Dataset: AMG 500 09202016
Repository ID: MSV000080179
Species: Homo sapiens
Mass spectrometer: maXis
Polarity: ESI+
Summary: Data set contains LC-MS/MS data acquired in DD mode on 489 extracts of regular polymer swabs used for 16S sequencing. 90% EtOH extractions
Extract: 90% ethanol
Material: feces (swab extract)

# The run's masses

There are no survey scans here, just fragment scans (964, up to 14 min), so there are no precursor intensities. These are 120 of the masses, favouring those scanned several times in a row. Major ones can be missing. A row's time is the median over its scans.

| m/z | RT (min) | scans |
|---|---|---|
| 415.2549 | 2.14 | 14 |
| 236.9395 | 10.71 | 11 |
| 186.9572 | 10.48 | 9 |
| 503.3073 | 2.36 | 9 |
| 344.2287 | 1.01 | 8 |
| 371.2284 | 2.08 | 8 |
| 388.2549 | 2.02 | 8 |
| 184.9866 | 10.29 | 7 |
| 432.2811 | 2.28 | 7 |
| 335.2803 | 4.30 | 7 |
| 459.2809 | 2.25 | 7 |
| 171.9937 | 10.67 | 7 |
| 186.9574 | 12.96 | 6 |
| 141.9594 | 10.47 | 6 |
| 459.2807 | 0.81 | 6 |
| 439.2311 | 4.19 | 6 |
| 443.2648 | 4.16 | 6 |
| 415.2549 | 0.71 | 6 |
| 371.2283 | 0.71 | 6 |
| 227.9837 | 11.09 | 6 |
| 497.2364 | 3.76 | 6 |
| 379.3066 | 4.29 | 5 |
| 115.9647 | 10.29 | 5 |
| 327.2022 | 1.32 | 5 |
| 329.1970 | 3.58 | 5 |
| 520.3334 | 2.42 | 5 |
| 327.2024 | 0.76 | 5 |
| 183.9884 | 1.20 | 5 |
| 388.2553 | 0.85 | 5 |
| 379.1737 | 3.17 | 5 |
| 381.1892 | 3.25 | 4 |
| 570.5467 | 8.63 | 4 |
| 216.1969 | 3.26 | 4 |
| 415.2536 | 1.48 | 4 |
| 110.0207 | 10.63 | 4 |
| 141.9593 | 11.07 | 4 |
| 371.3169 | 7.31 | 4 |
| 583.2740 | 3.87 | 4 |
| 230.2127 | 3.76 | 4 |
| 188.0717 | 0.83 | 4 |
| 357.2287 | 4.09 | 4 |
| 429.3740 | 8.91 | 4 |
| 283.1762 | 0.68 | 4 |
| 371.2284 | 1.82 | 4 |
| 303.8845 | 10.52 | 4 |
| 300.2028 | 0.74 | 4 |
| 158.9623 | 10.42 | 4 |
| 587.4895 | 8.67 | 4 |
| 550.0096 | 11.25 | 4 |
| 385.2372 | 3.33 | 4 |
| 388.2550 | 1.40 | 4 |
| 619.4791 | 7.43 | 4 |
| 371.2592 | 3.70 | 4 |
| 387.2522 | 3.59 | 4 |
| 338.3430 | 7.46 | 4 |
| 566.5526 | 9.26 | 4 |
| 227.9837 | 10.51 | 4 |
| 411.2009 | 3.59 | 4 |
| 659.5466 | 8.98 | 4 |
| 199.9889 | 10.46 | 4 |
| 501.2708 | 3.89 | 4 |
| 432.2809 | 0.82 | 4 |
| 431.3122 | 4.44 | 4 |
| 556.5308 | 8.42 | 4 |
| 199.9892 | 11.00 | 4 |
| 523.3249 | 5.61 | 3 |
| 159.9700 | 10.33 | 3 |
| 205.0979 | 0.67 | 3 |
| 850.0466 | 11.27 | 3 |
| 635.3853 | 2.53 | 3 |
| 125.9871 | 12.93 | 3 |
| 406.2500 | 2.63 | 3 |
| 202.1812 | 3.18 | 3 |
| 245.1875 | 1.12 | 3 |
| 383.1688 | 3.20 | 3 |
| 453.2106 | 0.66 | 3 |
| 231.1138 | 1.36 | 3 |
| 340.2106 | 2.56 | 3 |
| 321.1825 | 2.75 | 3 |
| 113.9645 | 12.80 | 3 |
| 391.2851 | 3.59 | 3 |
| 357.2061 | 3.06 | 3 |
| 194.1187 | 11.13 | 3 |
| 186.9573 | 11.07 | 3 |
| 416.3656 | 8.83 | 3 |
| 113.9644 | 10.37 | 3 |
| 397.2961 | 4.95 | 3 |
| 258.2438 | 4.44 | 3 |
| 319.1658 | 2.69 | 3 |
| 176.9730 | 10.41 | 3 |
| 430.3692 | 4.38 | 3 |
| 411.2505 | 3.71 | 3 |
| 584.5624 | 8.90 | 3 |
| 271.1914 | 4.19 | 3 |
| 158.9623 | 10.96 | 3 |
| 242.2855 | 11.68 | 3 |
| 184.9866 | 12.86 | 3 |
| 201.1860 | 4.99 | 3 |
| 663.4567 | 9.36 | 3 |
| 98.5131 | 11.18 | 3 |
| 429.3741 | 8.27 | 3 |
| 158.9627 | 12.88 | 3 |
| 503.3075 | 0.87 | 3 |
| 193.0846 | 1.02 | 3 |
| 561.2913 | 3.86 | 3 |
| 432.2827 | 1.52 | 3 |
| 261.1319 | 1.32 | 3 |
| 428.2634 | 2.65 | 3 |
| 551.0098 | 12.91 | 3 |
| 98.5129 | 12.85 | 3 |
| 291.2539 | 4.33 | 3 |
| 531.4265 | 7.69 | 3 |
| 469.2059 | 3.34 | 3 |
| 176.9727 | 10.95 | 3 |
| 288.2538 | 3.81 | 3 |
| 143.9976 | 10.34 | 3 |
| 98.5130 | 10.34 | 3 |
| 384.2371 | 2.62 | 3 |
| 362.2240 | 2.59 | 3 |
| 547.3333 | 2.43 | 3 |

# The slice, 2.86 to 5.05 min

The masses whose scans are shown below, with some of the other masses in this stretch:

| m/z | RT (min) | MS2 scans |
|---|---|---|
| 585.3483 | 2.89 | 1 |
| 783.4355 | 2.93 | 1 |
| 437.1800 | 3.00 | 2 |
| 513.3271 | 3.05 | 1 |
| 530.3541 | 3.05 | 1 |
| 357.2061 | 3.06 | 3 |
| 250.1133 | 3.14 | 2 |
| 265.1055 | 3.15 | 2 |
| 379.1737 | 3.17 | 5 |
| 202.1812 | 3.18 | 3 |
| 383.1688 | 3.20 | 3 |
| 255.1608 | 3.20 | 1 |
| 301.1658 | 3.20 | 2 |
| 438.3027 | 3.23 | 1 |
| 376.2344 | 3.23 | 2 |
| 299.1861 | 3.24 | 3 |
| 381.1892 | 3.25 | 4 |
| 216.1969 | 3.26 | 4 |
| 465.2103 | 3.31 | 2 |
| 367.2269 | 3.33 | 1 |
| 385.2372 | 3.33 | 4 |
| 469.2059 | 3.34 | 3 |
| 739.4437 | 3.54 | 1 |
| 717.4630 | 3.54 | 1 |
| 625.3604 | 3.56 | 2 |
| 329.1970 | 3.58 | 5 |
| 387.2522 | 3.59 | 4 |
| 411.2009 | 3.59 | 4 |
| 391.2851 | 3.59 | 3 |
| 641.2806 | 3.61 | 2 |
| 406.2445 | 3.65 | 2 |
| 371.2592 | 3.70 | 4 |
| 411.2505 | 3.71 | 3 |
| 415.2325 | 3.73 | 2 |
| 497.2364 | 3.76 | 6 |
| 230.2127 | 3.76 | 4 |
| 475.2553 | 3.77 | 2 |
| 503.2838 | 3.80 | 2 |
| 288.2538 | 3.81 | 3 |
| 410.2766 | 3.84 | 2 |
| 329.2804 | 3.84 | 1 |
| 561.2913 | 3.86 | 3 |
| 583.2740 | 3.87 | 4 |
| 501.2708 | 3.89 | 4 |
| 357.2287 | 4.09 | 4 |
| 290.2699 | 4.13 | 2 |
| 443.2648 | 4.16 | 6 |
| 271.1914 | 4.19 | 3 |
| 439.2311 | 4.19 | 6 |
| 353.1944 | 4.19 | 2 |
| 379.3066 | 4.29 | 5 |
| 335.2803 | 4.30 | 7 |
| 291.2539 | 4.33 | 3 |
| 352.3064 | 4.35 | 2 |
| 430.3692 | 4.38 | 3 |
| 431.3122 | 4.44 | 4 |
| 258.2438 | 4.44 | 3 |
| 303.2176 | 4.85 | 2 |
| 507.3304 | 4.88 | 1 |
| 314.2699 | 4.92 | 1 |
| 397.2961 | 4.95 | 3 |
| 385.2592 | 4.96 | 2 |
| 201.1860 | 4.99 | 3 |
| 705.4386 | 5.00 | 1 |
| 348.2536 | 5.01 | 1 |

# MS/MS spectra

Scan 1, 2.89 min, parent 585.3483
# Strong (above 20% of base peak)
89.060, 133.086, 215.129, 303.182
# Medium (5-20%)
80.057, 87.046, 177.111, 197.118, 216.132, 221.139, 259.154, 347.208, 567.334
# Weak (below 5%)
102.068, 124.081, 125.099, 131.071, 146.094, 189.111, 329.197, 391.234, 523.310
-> Ion C27H53O13+, likely [M+H]+ of C27H52O13; structure open.
Chance of each structure for C27H52O13 [M+H]+:
  O=C(O)CCCCCCCC(=O)OCCOCCOCCOCCOCCOCCOCCOCCOCCO (in silico), p=17%
  O=C(CCCCCCCC(=O)OCCOCCOCCOCCOCCO)OCCOCCOCCOCCO (in silico), p=4%
  not listed, p=79%
Peak formulas, by exact mass:
  m/z 347.208 C17H31O7+
  m/z 303.182 C15H27O6+
  m/z 259.154 C13H23O5+
  m/z 221.139 C10H21O5+
  m/z 215.129 C11H19O4+
  m/z 197.118 C11H17O3+
  m/z 133.086 C6H13O3+
  m/z 89.060 C4H9O2+

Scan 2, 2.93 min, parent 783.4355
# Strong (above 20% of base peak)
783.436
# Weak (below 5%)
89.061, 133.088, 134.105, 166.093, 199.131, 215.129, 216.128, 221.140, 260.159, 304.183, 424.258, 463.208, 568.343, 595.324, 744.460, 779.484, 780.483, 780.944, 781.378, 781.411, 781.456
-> Composition C35H68NaO17+; not identified further. This ion alone may not settle the call.

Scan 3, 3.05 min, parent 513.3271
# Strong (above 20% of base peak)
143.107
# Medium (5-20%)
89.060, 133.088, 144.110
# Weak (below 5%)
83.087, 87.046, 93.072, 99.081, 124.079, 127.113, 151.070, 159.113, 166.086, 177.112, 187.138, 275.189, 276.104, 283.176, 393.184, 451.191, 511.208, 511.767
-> Composition C24H49O11+; not identified further. This ion alone may not settle the call.
Peak formulas, by exact mass:
  m/z 143.107 C8H15O2+
  m/z 89.060 C4H9O2+

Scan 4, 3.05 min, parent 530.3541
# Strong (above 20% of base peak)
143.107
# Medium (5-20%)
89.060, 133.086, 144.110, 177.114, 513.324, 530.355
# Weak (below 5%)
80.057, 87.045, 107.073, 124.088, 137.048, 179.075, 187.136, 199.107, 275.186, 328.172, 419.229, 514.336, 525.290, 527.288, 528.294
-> Tentatively CCCCCC(=O)OCCOCCOCCOCCOCCOCCOCCOCCOCCO (C24H48O11, [M+NH4]+). Likely class: Fatty Acyls.
Chance of each structure for C24H48O11 [M+NH4]+:
  CCCCCC(=O)OCCOCCOCCOCCOCCOCCOCCOCCOCCO, p=70%
  not listed, p=30%
Peak formulas, by exact mass:
  m/z 530.355 C24H52NO11+ precursor
  m/z 177.114 C8H17O4+
  m/z 143.107 C8H15O2+
  m/z 133.086 C6H13O3+
  m/z 89.060 C4H9O2+

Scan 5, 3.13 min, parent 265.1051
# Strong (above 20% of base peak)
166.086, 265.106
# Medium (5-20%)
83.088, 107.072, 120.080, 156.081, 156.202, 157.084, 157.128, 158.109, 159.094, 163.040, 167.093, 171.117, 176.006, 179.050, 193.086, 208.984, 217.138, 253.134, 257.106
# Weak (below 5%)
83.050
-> Low-mass fragments fit 156.081 C11H10N+, 83.050 C5H7O+.

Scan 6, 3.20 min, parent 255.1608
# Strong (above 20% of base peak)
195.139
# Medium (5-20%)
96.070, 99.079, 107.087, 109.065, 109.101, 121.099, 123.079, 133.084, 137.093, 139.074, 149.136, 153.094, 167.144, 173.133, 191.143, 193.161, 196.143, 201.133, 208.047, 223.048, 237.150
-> Best ion formula, uncertain: C14H23O4+. A better scan would help confirm this.
Peak formulas, by exact mass:
  m/z 237.150 C14H21O3+ loss of H2O
  m/z 195.139 C12H19O2+ loss of C2H4O2
  m/z 193.161 C13H21O+ loss of CH2O3
  m/z 173.133 C13H17+
  m/z 167.144 C11H19O+ loss of C3H4O3
  m/z 109.101 C8H13+ loss of C6H10O4
  m/z 109.065 C7H9O+ loss of C7H14O3
  m/z 107.087 C8H11+ loss of C6H12O4

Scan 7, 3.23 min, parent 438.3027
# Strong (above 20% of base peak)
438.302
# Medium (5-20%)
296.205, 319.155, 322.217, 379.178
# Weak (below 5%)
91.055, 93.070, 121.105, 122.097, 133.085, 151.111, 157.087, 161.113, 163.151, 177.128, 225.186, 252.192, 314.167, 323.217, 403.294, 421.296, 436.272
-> Low-mass fragments fit 122.097 C8H12N+, 93.070 C7H9+, 91.055 C7H7+.

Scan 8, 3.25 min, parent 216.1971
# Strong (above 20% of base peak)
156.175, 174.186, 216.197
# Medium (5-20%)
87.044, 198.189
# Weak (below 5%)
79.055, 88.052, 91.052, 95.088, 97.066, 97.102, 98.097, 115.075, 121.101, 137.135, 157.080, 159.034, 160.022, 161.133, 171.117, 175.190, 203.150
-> Ion C12H26NO2+, likely [M+H]+ of C12H25NO2; structure open. Likely class: Carboxylic acids and derivatives.
Chance of each structure for C12H25NO2 [M+H]+:
  CCCCCCCCN(CCO)C(C)=O (in silico), p=20%
  not listed, p=80%
Peak formulas, by exact mass:
  m/z 216.197 C12H26NO2+ precursor
  m/z 174.186 C10H24NO+ loss of C2H2O
  m/z 156.175 C10H22N+ loss of C2H4O2
  m/z 87.044 C4H7O2+ loss of C8H19N

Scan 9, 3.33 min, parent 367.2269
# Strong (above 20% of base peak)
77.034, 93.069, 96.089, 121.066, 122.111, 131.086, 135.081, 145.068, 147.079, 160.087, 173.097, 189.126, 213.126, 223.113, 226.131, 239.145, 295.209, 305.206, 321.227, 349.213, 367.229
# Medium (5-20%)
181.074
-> Composition C24H31O3+; not identified further.

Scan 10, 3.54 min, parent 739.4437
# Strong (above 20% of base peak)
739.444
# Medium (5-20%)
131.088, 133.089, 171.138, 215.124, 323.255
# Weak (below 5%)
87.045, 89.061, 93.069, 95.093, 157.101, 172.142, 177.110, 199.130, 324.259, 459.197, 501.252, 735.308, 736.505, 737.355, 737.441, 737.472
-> Best ion formula, uncertain: C34H68NaO15+. This ion alone may not settle the call.

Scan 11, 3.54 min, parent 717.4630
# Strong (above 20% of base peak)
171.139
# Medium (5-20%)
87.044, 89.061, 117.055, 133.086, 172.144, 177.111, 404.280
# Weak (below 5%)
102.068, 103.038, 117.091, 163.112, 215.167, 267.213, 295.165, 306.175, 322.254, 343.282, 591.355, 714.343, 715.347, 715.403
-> [M+H]+ of C34H68O15, probably CCCCCCCC(=O)OCCOCCOCCOCCOCCOCCOCCOCCOCCOCCOCCOCCOCCO. Likely class: Fatty Acyls.
Chance of each structure for C34H68O15 [M+H]+:
  CCCCCCCC(=O)OCCOCCOCCOCCOCCOCCOCCOCCOCCOCCOCCOCCOCCO, p=71%
  not listed, p=29%
Peak formulas, by exact mass:
  m/z 171.139 C10H19O2+
  m/z 133.086 C6H13O3+
  m/z 117.055 C5H9O3+
  m/z 89.061 C4H9O2+
  m/z 87.044 C4H7O2+

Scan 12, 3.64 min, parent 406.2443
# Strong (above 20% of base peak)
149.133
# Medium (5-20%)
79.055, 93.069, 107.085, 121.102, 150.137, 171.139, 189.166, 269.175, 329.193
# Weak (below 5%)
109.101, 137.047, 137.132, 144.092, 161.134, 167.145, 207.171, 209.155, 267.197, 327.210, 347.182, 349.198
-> Ion C19H36NO8+, likely [M+NH4]+ of C19H32O8; structure open. Likely class: Carboxylic acids and derivatives.
Peak formulas, by exact mass:
  m/z 269.175 C15H25O4+ loss of C4H11NO4
  m/z 189.166 C14H21+
  m/z 171.139 C10H19O2+
  m/z 167.145 C11H19O+
  m/z 149.133 C11H17+
  m/z 121.102 C9H13+
  m/z 107.085 C8H11+
  m/z 79.055 C6H7+

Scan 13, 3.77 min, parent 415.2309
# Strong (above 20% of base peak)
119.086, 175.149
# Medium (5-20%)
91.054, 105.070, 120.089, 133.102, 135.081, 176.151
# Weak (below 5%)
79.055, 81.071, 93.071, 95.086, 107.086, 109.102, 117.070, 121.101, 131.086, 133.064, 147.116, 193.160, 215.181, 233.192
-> Ion C21H35O8+, likely [M+H]+ of C21H34O8; structure open.
Chance of each structure for C21H34O8 [M+H]+:
  CC(=O)OC(C)C=CC1=C(C)CC(OC2OC(CO)C(O)C(O)C2O)CC1(C)C (in silico), p=11%
  not listed, p=89%
Peak formulas, by exact mass:
  m/z 175.149 C13H19+
  m/z 135.081 C9H11O+
  m/z 133.102 C10H13+
  m/z 119.086 C9H11+
  m/z 107.086 C8H11+
  m/z 105.070 C8H9+
  m/z 91.054 C7H7+

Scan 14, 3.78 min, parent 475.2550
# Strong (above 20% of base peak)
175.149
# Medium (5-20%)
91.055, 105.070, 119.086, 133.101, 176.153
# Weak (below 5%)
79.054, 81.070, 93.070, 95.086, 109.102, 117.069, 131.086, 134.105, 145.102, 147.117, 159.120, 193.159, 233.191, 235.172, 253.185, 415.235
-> C23H39O10+ fits the precursor's mass; [M+H]+ of C23H38O10. Structure not assigned.
Peak formulas, by exact mass:
  m/z 175.149 C13H19+
  m/z 133.101 C10H13+
  m/z 131.086 C10H11+
  m/z 119.086 C9H11+
  m/z 105.070 C8H9+
  m/z 95.086 C7H11+
  m/z 91.055 C7H7+

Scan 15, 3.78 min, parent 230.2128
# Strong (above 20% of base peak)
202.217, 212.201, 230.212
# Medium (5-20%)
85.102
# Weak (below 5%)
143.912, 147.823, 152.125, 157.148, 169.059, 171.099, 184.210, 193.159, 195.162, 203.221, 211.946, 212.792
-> Ion C13H28NO2+, likely [M+H]+ of C13H27NO2; structure open.
Peak formulas, by exact mass:
  m/z 230.212 C13H28NO2+ precursor
  m/z 212.201 C13H26NO+ loss of H2O
  m/z 202.217 C12H28NO+ loss of CO
  m/z 85.102 C6H13+ loss of C7H15NO2

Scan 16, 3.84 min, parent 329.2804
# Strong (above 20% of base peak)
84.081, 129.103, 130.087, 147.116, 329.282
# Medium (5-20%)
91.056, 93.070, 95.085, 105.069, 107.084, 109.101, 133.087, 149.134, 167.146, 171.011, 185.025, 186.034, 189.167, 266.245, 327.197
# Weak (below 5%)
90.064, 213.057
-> [M+H]+ of C18H36N2O3; probably Lauroyl Lysine, CCCCCCCCCCCC(=O)NCCCCC(N)C(=O)O or a near isomer. Likely class: Carboxylic acids and derivatives.
Chance of each structure for C18H36N2O3 [M+H]+:
  Lauroyl Lysine, CCCCCCCCCCCC(=O)NCCCCC(N)C(=O)O, p=43%
  Lys-C12:0, CCCCCCCCCCCC(=O)NC(CCCCN)C(=O)O, p=6%
  not listed, p=51%
Peak formulas, by exact mass:
  m/z 329.282 C18H37N2O3+ precursor
  m/z 149.134 C11H17+
  m/z 130.087 C6H12NO2+ loss of C12H25NO
  m/z 129.103 C6H13N2O+
  m/z 109.101 C8H13+
  m/z 93.070 C7H9+
  m/z 91.056 C7H7+
  m/z 84.081 C5H10N+

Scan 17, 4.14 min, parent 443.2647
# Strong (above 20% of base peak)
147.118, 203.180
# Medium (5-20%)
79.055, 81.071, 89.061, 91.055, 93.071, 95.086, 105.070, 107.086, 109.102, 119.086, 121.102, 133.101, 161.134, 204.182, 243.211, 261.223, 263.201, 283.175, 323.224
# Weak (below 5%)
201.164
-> Ion C23H39O8+, likely [M+H]+ of C23H38O8; structure open.
Peak formulas, by exact mass:
  m/z 323.224 C19H31O4+ loss of C4H8O4
  m/z 283.175 C12H27O7+ loss of C11H12O
  m/z 263.201 C17H27O2+ loss of C6H12O6
  m/z 261.223 C18H29O+ loss of C5H10O7
  m/z 243.211 C18H27+
  m/z 203.180 C15H23+
  m/z 201.164 C15H21+
  m/z 161.134 C12H17+
  m/z 147.118 C11H15+
  m/z 121.102 C9H13+
  m/z 119.086 C9H11+
  m/z 109.102 C8H13+
  m/z 107.086 C8H11+
  m/z 105.070 C8H9+
  m/z 95.086 C7H11+
  m/z 93.071 C7H9+
  m/z 91.055 C7H7+
  m/z 89.061 C4H9O2+
  m/z 81.071 C6H9+
  m/z 79.055 C6H7+

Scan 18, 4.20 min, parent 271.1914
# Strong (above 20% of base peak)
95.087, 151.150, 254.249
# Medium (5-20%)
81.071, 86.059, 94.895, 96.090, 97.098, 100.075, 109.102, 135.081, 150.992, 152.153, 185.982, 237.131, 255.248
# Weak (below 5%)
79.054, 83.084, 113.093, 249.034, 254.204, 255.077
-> Ion C15H27O4+, likely [M+H]+ of C15H26O4; structure open.
Peak formulas, by exact mass:
  m/z 151.150 C11H19+ loss of C4H8O4
  m/z 135.081 C9H11O+
  m/z 109.102 C8H13+ loss of C7H14O4
  m/z 95.087 C7H11+ loss of C8H16O4
  m/z 81.071 C6H9+ loss of C9H18O4
  m/z 79.054 C6H7+ loss of C9H20O4

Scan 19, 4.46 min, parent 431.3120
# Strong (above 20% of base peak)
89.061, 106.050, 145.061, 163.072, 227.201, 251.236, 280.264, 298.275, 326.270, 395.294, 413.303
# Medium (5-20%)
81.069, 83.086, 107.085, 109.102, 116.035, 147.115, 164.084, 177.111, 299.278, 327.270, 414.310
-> Ion C22H43N2O6+, likely [M+H]+ of C22H42N2O6; structure open. Likely class: Carboxylic acids and derivatives.
Chance of each structure for C22H42N2O6 [M+H]+:
  N-3-hydroxy-13-methyl-hexadecanoyl glycyl-serine, CC(C)CCCCCCCCCCCC(O)CC(=O)NCC(=O)NC(CO)C(=O)O, p=46%
  CCCCCCCCCCCCCCC(O)CC(=O)NCC(=O)NC(CO)C(=O)O (in silico), p=4%
  not listed, p=50%
Peak formulas, by exact mass:
  m/z 413.303 C22H41N2O5+ loss of H2O
  m/z 395.294 C22H39N2O4+ loss of 2 H2O
  m/z 326.270 C19H36NO3+ loss of C3H7NO3
  m/z 298.275 C18H36NO2+ loss of C4H7NO4
  m/z 280.264 C18H34NO+ loss of C4H9NO5
  m/z 227.201 C14H27O2+
  m/z 164.084 C10H12O2+•
  m/z 163.072 C5H11N2O4+
  m/z 145.061 C5H9N2O3+
  m/z 116.035 C4H6NO3+
  m/z 109.102 C8H13+
  m/z 107.085 C8H11+
  m/z 106.050 C3H8NO3+
  m/z 83.086 C6H11+
  m/z 81.069 C6H9+

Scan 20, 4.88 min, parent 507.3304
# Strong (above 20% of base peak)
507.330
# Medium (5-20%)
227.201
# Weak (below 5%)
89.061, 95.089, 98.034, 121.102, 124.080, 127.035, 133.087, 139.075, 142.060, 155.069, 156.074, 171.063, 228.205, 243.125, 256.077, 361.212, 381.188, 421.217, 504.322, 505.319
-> Ion C27H48NaO7+, likely [M+Na]+ of C27H48O7; structure open. Likely class: Benzene and substituted derivatives.
Chance of each structure for C27H48O7 [M+Na]+:
  CCCCCCC(C)(C)c1ccc(OCCOCCOCCOCCOCCOCCO)cc1, p=49%
  CCC(C)CCC(CC)c1ccc(OCCOCCOCCOCCOCCOCCO)cc1, p=4%
  CCC(C)(C)CC(C)(C)c1ccc(OCCOCCOCCOCCOCCOCCO)cc1 (in silico), p=3%
  not listed, p=44%
Peak formulas, by exact mass:
  m/z 507.330 C27H48NaO7+ precursor
  m/z 381.188 C18H30NaO7+ loss of C9H18
  m/z 243.125 C12H19O5+
  m/z 227.201 C14H27O2+
  m/z 171.063 C6H12NaO4+
  m/z 155.069 C6H12NaO3+

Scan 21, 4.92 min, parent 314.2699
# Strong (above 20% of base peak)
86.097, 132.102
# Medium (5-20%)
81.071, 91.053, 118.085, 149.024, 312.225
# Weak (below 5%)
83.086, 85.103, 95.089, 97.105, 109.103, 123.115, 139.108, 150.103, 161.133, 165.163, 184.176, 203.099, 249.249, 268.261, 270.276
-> Ion C18H36NO3+, likely [M+H]+ of C18H35NO3; structure open.
Peak formulas, by exact mass:
  m/z 161.133 C12H17+
  m/z 132.102 C6H14NO2+ loss of C12H22O
  m/z 109.103 C8H13+
  m/z 86.097 C5H12N+
  m/z 81.071 C6H9+

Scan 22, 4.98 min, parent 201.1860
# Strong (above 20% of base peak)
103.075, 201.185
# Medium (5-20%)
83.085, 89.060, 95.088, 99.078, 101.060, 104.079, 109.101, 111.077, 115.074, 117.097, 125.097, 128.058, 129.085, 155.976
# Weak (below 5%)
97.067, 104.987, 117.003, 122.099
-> Composition C12H25O2+; not identified further. A better scan would help confirm this.

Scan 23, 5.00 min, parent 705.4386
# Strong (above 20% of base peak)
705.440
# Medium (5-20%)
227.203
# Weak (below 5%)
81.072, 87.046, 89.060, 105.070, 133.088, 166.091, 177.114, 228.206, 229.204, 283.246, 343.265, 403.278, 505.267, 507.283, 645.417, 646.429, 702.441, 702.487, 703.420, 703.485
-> Low-mass fragments fit 89.060 C4H9O2+.

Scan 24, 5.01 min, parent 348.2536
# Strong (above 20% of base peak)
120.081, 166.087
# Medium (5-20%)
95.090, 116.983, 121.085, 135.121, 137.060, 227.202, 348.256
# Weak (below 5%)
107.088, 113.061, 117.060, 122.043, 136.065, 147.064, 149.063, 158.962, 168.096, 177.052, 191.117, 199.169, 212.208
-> Composition C21H34NO3+; not identified further.
Peak formulas, by exact mass:
  m/z 348.256 C21H34NO3+ precursor
  m/z 227.202 C14H27O2+ loss of C7H7NO
  m/z 199.169 C12H23O2+ loss of C9H11NO
  m/z 166.087 C9H12NO2+ loss of C12H22O
  m/z 137.060 C8H9O2+
  m/z 120.081 C8H10N+
  m/z 113.061 C6H9O2+

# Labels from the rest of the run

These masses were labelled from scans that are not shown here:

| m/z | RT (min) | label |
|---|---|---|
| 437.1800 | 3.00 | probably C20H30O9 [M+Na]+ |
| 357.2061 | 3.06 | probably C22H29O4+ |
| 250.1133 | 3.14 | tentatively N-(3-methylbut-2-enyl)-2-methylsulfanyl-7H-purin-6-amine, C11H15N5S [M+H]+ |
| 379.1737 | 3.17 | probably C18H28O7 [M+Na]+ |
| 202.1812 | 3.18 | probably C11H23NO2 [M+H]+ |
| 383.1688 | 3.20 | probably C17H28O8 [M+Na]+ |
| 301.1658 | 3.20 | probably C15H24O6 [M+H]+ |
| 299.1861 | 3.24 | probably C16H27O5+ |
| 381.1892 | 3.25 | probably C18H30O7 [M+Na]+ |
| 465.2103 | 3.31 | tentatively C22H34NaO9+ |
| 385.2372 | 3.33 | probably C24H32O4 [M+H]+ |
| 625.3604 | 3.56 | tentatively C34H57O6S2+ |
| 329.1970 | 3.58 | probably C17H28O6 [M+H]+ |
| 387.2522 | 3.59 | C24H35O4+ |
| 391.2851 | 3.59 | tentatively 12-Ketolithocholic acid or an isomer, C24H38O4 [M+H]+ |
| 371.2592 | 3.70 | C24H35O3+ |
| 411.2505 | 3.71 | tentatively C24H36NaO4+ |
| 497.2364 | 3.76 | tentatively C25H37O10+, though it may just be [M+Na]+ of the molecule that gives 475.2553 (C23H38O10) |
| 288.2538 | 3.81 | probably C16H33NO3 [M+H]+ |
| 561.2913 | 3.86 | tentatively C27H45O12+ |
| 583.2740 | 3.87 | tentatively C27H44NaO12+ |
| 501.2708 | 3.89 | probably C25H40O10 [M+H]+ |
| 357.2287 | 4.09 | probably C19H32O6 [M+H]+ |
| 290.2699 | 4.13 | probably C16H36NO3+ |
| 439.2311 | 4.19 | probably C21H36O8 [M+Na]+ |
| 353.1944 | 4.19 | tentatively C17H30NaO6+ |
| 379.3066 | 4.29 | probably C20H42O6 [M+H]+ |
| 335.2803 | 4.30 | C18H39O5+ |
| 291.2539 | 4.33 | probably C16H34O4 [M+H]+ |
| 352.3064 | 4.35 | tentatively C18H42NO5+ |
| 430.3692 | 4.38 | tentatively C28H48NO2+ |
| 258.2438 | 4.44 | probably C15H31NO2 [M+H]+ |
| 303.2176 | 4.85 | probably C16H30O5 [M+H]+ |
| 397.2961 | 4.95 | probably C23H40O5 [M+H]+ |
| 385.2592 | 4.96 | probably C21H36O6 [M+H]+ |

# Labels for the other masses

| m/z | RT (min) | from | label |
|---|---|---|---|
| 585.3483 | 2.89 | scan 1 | probably C27H52O13 [M+H]+ |
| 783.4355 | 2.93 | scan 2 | probably C35H68NaO17+ |
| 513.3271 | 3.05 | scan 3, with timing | probably [M+H]+ of the molecule that gives 530.3541 (tentatively CCCCCC(=O)OCCOCCOCCOCCOCCOCCOCCOCCOCCO), usually a lab contaminant |
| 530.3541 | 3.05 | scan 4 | tentatively CCCCCC(=O)OCCOCCOCCOCCOCCOCCOCCOCCOCCO, C24H48O11 [M+NH4]+, usually a lab contaminant |
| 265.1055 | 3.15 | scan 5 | unassigned |
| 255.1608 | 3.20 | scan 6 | tentatively C14H23O4+ |
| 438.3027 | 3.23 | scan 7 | unassigned |
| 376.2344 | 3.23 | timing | probably [M+NH4]+ of the molecule that gives 381.1892 (C18H30O7) |
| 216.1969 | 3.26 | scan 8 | probably C12H25NO2 [M+H]+ |
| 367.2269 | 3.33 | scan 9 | probably C24H31O3+ |
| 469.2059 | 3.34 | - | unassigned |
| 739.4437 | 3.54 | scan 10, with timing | probably [M+Na]+ of the molecule that gives 717.4630 (C34H68O15), usually a lab contaminant |
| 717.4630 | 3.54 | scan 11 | likely CCCCCCCC(=O)OCCOCCOCCOCCOCCOCCOCCOCCOCCOCCOCCOCCOCCO, C34H68O15 [M+H]+, usually a lab contaminant |
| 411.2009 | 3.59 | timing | probably [M+Na]+ of the molecule that gives 406.2445 (C19H32O8) |
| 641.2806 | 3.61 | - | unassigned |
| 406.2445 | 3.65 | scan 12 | probably C19H32O8 [M+NH4]+ |
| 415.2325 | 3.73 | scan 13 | probably C21H34O8 [M+H]+ |
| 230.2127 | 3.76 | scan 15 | probably C13H27NO2 [M+H]+ |
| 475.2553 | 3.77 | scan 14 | probably C23H38O10 [M+H]+ |
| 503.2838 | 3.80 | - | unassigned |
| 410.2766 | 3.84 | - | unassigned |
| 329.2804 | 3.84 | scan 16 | likely Lauroyl Lysine or an isomer, C18H36N2O3 [M+H]+ |
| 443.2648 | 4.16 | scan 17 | probably C23H38O8 [M+H]+ |
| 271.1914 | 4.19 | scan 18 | probably C15H26O4 [M+H]+ |
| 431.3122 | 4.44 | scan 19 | probably C22H42N2O6 [M+H]+ |
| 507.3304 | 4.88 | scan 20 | probably C27H48O7 [M+Na]+ |
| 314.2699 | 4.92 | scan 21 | probably C18H35NO3 [M+H]+ |
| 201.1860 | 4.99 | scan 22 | probably C12H25O2+ |
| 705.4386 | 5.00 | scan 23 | unassigned |
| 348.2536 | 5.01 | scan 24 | C21H34NO3+ |

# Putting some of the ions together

- At 3.05 min, 2 masses probably come from one molecule, tentatively CCCCCC(=O)OCCOCCOCCOCCOCCOCCOCCOCCOCCO (C24H48O11), usually a lab contaminant: 530.3541 [M+NH4]+ and 513.3271 [M+H]+.
- At 3.25 min, 2 masses probably come from one molecule, C18H30O7: 381.1892 [M+Na]+ and 376.2344 [M+NH4]+.
- At 3.54 min, 2 masses probably come from one molecule, likely CCCCCCCC(=O)OCCOCCOCCOCCOCCOCCOCCOCCOCCOCCOCCOCCOCCO (C34H68O15), usually a lab contaminant: 717.4630 [M+H]+ and 739.4437 [M+Na]+.
- At 3.65 min, 2 masses probably come from one molecule, C19H32O8: 406.2445 [M+NH4]+ and 411.2009 [M+Na]+.